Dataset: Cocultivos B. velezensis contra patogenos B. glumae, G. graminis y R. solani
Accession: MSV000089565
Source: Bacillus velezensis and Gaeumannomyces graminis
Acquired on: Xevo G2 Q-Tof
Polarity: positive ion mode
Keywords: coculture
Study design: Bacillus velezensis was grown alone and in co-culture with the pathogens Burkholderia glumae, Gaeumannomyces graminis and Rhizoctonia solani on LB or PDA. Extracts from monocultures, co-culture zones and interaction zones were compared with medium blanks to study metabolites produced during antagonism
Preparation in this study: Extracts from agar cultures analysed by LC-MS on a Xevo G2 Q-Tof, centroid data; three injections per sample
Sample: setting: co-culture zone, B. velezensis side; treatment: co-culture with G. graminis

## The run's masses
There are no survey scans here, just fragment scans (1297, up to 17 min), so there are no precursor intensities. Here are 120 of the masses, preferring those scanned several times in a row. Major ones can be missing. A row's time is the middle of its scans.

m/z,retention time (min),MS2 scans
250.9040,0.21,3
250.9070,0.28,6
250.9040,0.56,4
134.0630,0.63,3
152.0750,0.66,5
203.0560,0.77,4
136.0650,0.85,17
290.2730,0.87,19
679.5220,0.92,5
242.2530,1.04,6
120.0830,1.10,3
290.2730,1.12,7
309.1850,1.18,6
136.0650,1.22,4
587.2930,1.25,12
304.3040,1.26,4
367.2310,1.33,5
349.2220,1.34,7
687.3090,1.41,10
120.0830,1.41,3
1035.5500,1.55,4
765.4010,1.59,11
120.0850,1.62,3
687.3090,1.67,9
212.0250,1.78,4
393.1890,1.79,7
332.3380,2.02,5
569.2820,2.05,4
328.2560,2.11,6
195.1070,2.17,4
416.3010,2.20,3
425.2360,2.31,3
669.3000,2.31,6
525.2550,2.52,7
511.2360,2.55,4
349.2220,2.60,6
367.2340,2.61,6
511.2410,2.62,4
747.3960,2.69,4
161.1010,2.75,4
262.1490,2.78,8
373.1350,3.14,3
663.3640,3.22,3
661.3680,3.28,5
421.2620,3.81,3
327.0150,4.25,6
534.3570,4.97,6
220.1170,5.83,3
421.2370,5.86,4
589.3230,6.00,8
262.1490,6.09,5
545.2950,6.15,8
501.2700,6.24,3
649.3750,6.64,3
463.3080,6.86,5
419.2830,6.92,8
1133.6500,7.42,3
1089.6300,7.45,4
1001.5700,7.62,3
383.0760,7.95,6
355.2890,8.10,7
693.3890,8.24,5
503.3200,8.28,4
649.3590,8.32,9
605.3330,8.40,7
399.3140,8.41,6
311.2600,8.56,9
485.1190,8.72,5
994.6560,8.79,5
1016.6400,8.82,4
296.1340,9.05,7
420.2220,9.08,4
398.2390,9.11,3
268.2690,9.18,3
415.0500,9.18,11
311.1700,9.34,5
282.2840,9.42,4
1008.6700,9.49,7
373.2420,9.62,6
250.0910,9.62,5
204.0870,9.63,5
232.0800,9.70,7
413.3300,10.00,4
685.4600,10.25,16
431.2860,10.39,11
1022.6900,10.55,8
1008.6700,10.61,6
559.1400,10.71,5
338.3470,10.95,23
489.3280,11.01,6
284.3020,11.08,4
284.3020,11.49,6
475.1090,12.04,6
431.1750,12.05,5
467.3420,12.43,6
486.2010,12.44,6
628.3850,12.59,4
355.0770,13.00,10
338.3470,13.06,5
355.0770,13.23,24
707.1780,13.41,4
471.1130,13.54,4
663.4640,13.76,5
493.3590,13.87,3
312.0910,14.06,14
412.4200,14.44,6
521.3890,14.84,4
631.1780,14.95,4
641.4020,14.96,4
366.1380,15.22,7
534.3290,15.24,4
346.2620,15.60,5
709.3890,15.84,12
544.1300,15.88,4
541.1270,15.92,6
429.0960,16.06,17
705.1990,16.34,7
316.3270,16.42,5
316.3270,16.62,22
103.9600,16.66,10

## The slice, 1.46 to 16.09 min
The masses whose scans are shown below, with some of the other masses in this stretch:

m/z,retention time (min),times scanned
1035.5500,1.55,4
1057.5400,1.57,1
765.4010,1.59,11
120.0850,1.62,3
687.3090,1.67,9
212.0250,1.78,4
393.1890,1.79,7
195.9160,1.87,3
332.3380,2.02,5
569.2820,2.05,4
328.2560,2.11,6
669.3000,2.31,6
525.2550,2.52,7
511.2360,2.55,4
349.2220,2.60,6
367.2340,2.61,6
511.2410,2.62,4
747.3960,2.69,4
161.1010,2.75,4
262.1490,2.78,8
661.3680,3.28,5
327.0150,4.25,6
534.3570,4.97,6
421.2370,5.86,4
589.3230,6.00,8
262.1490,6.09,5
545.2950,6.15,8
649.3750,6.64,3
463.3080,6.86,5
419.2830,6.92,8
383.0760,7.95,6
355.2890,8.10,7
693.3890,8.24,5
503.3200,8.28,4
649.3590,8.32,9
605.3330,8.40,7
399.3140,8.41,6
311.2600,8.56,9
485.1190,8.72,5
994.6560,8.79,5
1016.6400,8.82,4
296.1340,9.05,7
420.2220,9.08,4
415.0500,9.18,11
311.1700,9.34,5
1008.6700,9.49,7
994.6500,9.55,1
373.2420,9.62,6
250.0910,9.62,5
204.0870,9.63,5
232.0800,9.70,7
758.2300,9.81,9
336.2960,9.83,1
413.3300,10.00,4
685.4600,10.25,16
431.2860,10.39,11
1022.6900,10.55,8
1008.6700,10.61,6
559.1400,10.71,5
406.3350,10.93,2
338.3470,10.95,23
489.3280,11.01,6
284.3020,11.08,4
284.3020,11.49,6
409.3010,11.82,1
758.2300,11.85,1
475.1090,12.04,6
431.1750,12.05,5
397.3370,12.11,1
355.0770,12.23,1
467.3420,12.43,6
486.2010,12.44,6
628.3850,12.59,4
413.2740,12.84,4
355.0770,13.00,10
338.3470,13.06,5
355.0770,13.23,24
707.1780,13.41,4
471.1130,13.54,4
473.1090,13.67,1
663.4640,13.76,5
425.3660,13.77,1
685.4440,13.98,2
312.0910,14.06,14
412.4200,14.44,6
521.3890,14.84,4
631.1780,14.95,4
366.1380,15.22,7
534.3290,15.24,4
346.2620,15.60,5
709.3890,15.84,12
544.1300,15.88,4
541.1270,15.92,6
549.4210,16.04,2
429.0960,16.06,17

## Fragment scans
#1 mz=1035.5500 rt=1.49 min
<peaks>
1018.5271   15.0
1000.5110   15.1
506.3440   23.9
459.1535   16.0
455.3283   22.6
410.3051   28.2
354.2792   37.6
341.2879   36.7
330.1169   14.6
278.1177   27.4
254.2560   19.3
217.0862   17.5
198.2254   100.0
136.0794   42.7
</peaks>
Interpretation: Precursor loses H2O + NH3 to 1000.5110.

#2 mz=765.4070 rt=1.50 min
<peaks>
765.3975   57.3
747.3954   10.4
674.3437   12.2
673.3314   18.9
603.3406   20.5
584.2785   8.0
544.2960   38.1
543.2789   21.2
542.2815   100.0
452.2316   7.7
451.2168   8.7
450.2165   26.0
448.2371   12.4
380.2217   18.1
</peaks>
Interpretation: Precursor loses H2O to 747.3954, C3H9NO2 to 674.3437.

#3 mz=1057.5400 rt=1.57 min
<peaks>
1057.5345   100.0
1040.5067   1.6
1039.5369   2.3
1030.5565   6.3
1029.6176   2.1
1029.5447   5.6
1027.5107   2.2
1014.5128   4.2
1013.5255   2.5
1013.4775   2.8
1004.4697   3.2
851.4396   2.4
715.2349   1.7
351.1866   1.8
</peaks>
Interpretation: Precursor loses CO to 1029.5447.

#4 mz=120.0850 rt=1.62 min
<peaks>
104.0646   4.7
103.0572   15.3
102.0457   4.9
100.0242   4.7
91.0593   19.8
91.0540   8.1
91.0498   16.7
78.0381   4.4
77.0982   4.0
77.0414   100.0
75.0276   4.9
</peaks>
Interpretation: The ion is C5H14NS+. A better scan would help confirm this.

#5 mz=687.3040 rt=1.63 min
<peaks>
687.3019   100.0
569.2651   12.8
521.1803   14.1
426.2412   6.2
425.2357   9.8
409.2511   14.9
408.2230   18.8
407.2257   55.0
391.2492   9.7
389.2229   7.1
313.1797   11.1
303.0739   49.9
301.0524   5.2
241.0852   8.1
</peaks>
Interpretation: [M+Na]+ of C34H48O13; a weak lead is CC1CCCC=CC=CC(O)CC(O)CC=CC=CC(OC2OC(COC(=O)CCC(=O)O)C(O)C(O)C2O)CC=CC=CC(=O)O1 or something close to it. A better scan would help confirm this. (p = 0.50).
Assigned peaks:
687.3019 precursor
569.2651 C28H41O12+
425.2357 C26H33O5+
409.2511 C28H34NaO+
407.2257 C26H31O4+
313.1797 C18H26NaO3+
303.0739 C12H15O9+
241.0852 C13H14NaO3+
Possible structures for C34H48O13 [M+Na]+ (probability):
Macrolactin W, CC1CCCC=CC=CC(O)CC(O)CC=CC=CC(OC(=O)CCC(=O)OC2OC(CO)C(O)C(O)C2O)CC=CC=CC(=O)O1: 7%
CC1CCCC=CC=CC(O)CC(O)CC=CC=CC(OC2OC(COC(=O)CCC(=O)O)C(O)C(O)C2O)CC=CC=CC(=O)O1: 7%
other: 86%

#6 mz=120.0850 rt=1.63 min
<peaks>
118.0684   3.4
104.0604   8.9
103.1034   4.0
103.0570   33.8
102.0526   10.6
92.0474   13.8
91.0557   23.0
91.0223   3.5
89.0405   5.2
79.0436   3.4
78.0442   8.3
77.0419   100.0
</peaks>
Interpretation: Tentative composition C5H14NS+. The call may need more than this one scan. (p = 0.80).
Assigned peaks:
77.0419 C3H9S+ (loss of C2H5N)

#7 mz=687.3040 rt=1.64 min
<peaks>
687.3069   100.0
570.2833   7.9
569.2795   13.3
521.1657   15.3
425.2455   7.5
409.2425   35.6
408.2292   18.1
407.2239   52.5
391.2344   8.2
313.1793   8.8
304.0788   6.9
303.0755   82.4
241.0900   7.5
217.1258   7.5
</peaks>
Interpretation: Tentative composition C34H48NaO13+. A better scan would help confirm this.

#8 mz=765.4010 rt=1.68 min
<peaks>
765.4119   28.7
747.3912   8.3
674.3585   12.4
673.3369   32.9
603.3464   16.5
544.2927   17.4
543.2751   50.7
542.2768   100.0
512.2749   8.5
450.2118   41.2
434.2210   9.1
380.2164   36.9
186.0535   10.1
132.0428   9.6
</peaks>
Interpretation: Tentative composition C40H58N2NaO11+. (p = 0.50).
Assigned peaks:
747.3912 C40H56N2NaO10+ (loss of H2O)
450.2118 C21H33NNaO8+
434.2210 C23H32NO7+
186.0535 C9H9NNaO2+
132.0428 C6H7NNaO+

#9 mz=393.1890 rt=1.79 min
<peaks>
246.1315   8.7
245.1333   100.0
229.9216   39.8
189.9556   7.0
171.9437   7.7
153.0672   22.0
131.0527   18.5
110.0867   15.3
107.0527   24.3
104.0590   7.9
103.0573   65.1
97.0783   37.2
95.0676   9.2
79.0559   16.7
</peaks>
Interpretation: Fragments with one fitting formula: 153.0672 C7H9N2O2+.

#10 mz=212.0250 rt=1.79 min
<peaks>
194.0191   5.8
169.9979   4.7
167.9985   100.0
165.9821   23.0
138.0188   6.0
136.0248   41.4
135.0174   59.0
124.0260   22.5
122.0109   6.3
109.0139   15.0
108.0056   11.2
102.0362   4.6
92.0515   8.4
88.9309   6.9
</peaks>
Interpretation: Precursor loses C2H6O to 165.9821. Fragments with one fitting formula: 138.0188 C6H4NO3+.

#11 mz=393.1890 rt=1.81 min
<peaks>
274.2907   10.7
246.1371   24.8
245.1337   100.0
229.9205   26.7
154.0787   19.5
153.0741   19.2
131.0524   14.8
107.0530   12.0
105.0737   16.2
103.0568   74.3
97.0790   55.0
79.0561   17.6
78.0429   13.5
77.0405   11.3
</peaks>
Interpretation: No confident match or formula.

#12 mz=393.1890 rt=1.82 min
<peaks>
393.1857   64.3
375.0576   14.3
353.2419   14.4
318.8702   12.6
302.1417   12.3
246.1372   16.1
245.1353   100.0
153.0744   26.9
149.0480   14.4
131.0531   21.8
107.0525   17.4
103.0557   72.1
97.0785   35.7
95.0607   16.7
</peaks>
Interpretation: Fragments with one fitting formula: 95.0607 C5H7N2+.

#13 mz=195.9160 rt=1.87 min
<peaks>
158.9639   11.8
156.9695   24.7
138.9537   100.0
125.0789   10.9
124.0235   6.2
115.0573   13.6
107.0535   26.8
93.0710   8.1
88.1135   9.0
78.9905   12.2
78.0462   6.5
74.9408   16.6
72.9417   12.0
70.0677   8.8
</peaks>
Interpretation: Reads as inorganic or metal-containing ion. A better scan would help confirm this. (p = 0.78)

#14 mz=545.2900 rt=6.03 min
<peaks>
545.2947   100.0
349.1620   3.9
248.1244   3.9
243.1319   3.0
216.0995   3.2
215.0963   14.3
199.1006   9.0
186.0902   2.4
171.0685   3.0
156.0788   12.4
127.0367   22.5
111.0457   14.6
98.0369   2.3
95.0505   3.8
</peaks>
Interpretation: Fragments with one fitting formula: 95.0505 C6H7O+.

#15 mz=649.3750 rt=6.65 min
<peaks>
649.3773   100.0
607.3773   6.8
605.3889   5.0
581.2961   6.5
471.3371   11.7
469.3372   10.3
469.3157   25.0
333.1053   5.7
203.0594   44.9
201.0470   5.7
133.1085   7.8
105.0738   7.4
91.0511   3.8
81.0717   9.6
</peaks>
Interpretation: Not annotated.

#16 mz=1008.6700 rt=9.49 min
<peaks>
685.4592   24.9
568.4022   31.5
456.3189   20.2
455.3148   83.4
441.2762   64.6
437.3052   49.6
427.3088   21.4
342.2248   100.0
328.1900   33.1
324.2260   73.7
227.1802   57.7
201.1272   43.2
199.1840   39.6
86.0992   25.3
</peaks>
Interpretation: [M+H]+ of C51H89N7O13; a weak lead is Surfactin A, CC(C)CCCCCCCC1CC(=O)NC(CCC(=O)O)C(=O)NC(CC(C)C)C(=O)NC(CC(C)C)C(=O)NC(C(C)C)C(=O)NC(CC(=O)O)C(=O)NC(CC(C)C)C(=O)NC(CC(C)C)C(=O)O1 or something close to it. A better scan would help confirm this. (p = 0.68).
Assigned peaks:
324.2260 C12H30N5O5+
227.1802 C17H23+
201.1272 C12H15N3+•

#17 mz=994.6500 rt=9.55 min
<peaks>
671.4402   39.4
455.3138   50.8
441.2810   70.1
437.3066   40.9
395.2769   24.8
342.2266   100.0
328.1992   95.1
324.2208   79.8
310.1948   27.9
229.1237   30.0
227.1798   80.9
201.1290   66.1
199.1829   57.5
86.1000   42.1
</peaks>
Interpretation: [M+H]+ of C50H87N7O13; a weak lead is CC(C)CCCCCCCC1CC(=O)NC(CCC(=O)O)C(=O)NC(CC(C)C)C(=O)NC(CC(C)C)C(=O)NC(C(C)C)C(=O)NC(CC(=O)O)C(=O)NC(CC(C)C)C(=O)NC(C(C)C)C(=O)O1 or something close to it. A better scan would help confirm this. (p = 0.51).
Assigned peaks:
455.3138 C24H43N2O6+
229.1237 C15H17O2+
201.1290 C14H17O+
Possible structures for C50H87N7O13 [M+H]+ (probability):
CC(C)CCCCCCCC1CC(=O)NC(CCC(=O)O)C(=O)NC(CC(C)C)C(=O)NC(CC(C)C)C(=O)NC(C(C)C)C(=O)NC(CC(=O)O)C(=O)NC(CC(C)C)C(=O)NC(C(C)C)C(=O)O1: 11%
CCC(C)CCCCCCC1CC(=O)NC(CCC(=O)O)C(=O)NC(CC(C)C)C(=O)NC(CC(C)C)C(=O)NC(C(C)C)C(=O)NC(CC(=O)O)C(=O)NC(CC(C)C)C(=O)NC(C(C)C)C(=O)O1: 3%
other: 86%

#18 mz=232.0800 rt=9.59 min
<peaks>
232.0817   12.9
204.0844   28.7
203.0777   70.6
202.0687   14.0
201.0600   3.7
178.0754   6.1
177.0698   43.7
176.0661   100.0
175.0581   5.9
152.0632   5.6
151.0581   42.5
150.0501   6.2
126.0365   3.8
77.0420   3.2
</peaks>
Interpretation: Precursor loses CO to 204.0844, CH2O to 202.0687.

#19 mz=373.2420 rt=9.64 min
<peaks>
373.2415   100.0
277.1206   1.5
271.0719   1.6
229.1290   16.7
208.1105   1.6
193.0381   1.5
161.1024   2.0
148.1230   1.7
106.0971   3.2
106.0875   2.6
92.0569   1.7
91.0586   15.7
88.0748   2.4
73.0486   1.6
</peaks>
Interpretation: Fragments with one fitting formula: 106.0875 C4H12NO2+.

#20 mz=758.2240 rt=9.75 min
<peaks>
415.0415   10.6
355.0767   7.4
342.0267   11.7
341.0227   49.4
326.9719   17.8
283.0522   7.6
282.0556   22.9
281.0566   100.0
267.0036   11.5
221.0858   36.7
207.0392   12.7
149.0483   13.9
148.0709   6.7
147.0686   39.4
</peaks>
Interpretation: Reads as siloxane background ion. (p = 0.95)

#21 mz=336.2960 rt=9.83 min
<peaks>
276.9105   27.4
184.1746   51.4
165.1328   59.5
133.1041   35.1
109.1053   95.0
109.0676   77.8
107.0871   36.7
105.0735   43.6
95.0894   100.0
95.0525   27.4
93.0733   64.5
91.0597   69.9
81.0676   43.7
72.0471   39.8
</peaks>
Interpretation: Unknown.

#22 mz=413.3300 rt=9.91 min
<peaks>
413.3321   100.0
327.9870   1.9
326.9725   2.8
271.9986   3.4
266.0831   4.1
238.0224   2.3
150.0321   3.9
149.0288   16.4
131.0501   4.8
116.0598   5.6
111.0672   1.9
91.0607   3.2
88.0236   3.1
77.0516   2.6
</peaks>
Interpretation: Fragments with one fitting formula: 111.0672 C4H7N4+.

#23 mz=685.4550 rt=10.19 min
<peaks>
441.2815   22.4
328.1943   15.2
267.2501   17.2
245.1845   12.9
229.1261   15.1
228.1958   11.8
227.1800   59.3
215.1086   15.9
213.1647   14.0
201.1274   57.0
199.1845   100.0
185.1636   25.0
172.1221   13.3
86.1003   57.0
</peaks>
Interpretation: Ion C33H61N6O9+, likely [M+H]+ of C33H60N6O9; structure open. (p = 0.95).
Assigned peaks:
328.1943 C20H26NO3+
227.1800 C17H23+
215.1086 C14H15O2+
213.1647 C16H21+
201.1274 C12H15N3+•

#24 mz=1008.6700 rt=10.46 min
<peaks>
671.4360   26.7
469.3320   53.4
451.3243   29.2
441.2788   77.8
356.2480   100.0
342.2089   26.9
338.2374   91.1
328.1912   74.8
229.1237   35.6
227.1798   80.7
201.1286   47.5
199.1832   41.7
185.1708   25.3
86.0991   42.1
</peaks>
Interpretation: [M+H]+ of C51H89N7O13; a weak lead is Digyalipopeptide A, CC(C)CCCCCCCCCC1CC(=O)NC(CCC(=O)O)C(=O)NC(C(C)C)C(=O)NC(CC(=O)O)C(=O)NC(CC(C)C)C(=O)NC(C(C)C)C(=O)NC(CC(C)C)C(=O)NC(C(C)C)C(=O)O1 or something close to it. Another ion of the same compound would help confirm this. (p = 0.51).
Assigned peaks:
451.3243 C30H43O3+
356.2480 C20H30N5O+
342.2089 C21H28NO3+
328.1912 C16H22N7O+
229.1237 C15H17O2+
201.1286 C14H17O+

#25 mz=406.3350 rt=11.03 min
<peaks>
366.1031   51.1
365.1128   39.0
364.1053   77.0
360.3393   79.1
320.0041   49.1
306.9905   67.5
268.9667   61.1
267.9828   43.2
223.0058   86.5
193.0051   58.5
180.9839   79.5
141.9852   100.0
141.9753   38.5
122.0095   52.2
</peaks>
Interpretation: Tentative composition C25H44NO3+. Much of the strong signal is not assigned to this ion.

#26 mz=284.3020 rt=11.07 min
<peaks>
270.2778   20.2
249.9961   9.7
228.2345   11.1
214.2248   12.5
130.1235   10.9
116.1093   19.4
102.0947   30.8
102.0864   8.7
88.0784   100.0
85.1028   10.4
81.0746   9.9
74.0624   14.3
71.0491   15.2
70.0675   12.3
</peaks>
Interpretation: Unknown.

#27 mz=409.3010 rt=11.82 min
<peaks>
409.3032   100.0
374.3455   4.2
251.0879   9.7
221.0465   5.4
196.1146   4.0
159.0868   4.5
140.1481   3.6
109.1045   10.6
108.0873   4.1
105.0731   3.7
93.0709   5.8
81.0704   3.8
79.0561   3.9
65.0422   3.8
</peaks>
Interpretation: Fragments with one fitting formula: 93.0709 C7H9+, 81.0704 C6H9+.

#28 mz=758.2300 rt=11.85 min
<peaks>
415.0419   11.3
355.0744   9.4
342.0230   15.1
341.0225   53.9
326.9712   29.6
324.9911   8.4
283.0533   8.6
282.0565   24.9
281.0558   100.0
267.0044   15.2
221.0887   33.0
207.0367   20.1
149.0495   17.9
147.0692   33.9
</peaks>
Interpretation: Reads as siloxane background ion. A better scan would help confirm this. (p = 0.84)

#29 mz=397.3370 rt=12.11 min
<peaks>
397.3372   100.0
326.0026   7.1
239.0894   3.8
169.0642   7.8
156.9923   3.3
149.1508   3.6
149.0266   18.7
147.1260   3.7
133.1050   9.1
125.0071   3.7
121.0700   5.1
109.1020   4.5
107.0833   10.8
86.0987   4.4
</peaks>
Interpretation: Fragments with one fitting formula: 109.1020 C8H13+.

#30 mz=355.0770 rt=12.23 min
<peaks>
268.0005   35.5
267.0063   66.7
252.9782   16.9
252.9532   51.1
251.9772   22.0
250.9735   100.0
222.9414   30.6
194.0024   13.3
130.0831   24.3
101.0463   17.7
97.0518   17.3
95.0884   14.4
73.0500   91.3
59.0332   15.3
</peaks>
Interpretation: Reads as inorganic or metal-containing ion. A better scan would help confirm this. (p = 0.78)

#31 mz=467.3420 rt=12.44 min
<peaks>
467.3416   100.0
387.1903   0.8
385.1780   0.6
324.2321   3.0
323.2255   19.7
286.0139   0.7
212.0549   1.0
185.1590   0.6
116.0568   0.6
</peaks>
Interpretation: Ranked ion formulas (unconfirmed): C28H43N4O2+, score 0.10.

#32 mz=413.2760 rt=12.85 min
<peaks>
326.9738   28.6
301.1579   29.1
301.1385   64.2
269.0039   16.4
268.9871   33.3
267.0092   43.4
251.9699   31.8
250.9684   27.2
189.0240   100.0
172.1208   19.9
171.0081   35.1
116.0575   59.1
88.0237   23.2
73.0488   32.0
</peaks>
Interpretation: No confident match or formula.

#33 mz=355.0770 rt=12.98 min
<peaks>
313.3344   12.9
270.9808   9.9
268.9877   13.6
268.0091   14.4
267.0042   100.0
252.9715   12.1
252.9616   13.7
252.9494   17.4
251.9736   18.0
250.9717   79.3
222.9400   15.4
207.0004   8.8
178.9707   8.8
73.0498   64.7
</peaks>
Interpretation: Reads as inorganic or metal-containing ion. (p = 0.80)

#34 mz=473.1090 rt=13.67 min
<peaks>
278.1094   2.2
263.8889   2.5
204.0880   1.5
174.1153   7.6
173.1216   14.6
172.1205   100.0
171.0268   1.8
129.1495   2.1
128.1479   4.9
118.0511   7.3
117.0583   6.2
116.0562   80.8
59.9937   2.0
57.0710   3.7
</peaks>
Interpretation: Fragments with one fitting formula: 172.1205 C6H14N5O+, 118.0511 C4H8NO3+.

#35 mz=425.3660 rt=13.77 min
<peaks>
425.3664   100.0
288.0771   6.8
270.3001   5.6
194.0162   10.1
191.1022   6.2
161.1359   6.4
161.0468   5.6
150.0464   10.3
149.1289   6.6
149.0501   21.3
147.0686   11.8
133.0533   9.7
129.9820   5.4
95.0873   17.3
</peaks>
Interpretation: Fragments with one fitting formula: 149.1289 C6H17N2O2+.

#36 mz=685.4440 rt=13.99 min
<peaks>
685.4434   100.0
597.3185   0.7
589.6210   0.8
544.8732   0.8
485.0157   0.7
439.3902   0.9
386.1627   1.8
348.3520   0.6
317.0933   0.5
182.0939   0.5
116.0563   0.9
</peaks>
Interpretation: Tentative composition C42H63NaO4P+. Another ion of the same compound would help confirm this.

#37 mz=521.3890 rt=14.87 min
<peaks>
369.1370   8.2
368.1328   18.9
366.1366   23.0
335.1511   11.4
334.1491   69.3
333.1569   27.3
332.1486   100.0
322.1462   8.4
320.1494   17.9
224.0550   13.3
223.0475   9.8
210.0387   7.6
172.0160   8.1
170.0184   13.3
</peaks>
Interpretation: Tentative composition C31H53O6+. A better scan would help confirm this. Much of the strong signal is not assigned to this ion.

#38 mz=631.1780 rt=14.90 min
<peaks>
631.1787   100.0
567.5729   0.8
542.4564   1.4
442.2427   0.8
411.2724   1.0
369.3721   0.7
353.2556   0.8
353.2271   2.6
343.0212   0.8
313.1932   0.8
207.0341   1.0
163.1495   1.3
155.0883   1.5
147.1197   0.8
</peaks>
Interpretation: Fragments with one fitting formula: 163.1495 C12H19+.

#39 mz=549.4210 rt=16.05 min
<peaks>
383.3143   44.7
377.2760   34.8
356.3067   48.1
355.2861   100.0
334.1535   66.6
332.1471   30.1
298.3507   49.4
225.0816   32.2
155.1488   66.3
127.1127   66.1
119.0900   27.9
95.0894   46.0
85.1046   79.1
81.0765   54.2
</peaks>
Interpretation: Fragments with one fitting formula: 127.1127 C8H15O+.

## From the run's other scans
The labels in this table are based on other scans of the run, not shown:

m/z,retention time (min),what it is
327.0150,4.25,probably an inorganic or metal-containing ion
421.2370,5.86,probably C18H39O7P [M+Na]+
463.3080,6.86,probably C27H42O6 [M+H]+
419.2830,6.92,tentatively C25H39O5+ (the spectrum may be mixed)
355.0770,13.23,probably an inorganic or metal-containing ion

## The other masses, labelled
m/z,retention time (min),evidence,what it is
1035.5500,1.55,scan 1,unlabelled
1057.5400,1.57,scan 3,unlabelled
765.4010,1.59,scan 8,tentatively C40H58N2NaO11+
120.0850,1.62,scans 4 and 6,probably C5H14NS+
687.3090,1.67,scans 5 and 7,"tentatively CC1CCCC=CC=CC(O)CC(O)CC=CC=CC(OC2OC(COC(=O)CCC(=O)O)C(O)C(O)C2O)CC=CC=CC(=O)O1 or an isomer, C34H48O13 [M+Na]+"
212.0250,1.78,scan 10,unlabelled
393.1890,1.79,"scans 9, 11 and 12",unlabelled
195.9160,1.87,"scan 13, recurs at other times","probably an inorganic or metal-containing ion (perhaps background, or a peak's tail)"
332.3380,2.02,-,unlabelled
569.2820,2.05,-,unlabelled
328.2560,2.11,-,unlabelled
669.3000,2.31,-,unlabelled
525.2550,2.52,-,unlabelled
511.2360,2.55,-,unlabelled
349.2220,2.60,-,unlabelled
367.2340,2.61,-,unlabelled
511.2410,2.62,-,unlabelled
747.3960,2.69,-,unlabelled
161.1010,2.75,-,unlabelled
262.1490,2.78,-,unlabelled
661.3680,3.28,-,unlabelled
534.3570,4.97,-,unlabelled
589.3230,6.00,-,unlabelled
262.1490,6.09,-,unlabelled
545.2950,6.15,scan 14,unlabelled
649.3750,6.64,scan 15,unlabelled
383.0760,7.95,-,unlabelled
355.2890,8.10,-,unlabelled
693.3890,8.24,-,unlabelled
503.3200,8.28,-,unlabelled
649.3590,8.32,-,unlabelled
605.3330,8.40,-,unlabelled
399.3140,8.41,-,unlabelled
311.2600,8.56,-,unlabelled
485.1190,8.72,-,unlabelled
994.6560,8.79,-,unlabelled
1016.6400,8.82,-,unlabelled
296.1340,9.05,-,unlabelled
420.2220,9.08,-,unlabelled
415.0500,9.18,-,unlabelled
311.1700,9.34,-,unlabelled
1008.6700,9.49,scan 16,"tentatively Surfactin A or an isomer, C51H89N7O13 [M+H]+"
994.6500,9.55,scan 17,"tentatively CC(C)CCCCCCCC1CC(=O)NC(CCC(=O)O)C(=O)NC(CC(C)C)C(=O)NC(CC(C)C)C(=O)NC(C(C)C)C(=O)NC(CC(=O)O)C(=O)NC(CC(C)C)C(=O)NC(C(C)C)C(=O)O1 or an isomer, C50H87N7O13 [M+H]+"
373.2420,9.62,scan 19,unlabelled
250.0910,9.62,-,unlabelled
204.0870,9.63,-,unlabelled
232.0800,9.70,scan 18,unlabelled
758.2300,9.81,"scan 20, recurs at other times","probably a siloxane background ion (perhaps background, or a peak's tail)"
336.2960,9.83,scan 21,unlabelled
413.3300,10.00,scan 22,unlabelled
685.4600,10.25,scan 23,probably C33H60N6O9 [M+H]+
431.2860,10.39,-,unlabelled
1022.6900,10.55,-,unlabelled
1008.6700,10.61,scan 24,"tentatively Digyalipopeptide A or an isomer, C51H89N7O13 [M+H]+"
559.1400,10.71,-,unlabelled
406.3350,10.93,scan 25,tentatively C25H44NO3+ (the spectrum may be mixed)
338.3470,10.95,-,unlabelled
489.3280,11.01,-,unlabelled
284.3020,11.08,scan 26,unlabelled
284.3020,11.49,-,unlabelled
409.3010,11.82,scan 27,unlabelled
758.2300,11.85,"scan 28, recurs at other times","probably a siloxane background ion (perhaps background, or a peak's tail)"
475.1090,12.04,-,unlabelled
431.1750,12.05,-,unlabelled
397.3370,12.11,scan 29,unlabelled
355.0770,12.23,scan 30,probably an inorganic or metal-containing ion
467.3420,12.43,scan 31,unlabelled
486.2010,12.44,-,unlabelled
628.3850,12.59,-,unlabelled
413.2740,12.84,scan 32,unlabelled
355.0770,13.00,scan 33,probably an inorganic or metal-containing ion
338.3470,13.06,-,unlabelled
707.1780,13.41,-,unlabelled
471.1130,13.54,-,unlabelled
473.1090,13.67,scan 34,unlabelled
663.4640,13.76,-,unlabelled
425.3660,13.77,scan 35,unlabelled
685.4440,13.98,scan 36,tentatively C42H63NaO4P+
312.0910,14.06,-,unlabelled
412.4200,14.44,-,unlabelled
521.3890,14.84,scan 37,tentatively C31H53O6+ (the spectrum may be mixed)
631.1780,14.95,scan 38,unlabelled
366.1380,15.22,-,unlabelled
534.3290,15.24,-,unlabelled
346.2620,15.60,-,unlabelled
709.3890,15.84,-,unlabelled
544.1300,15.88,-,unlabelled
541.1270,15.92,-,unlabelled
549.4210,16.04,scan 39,unlabelled
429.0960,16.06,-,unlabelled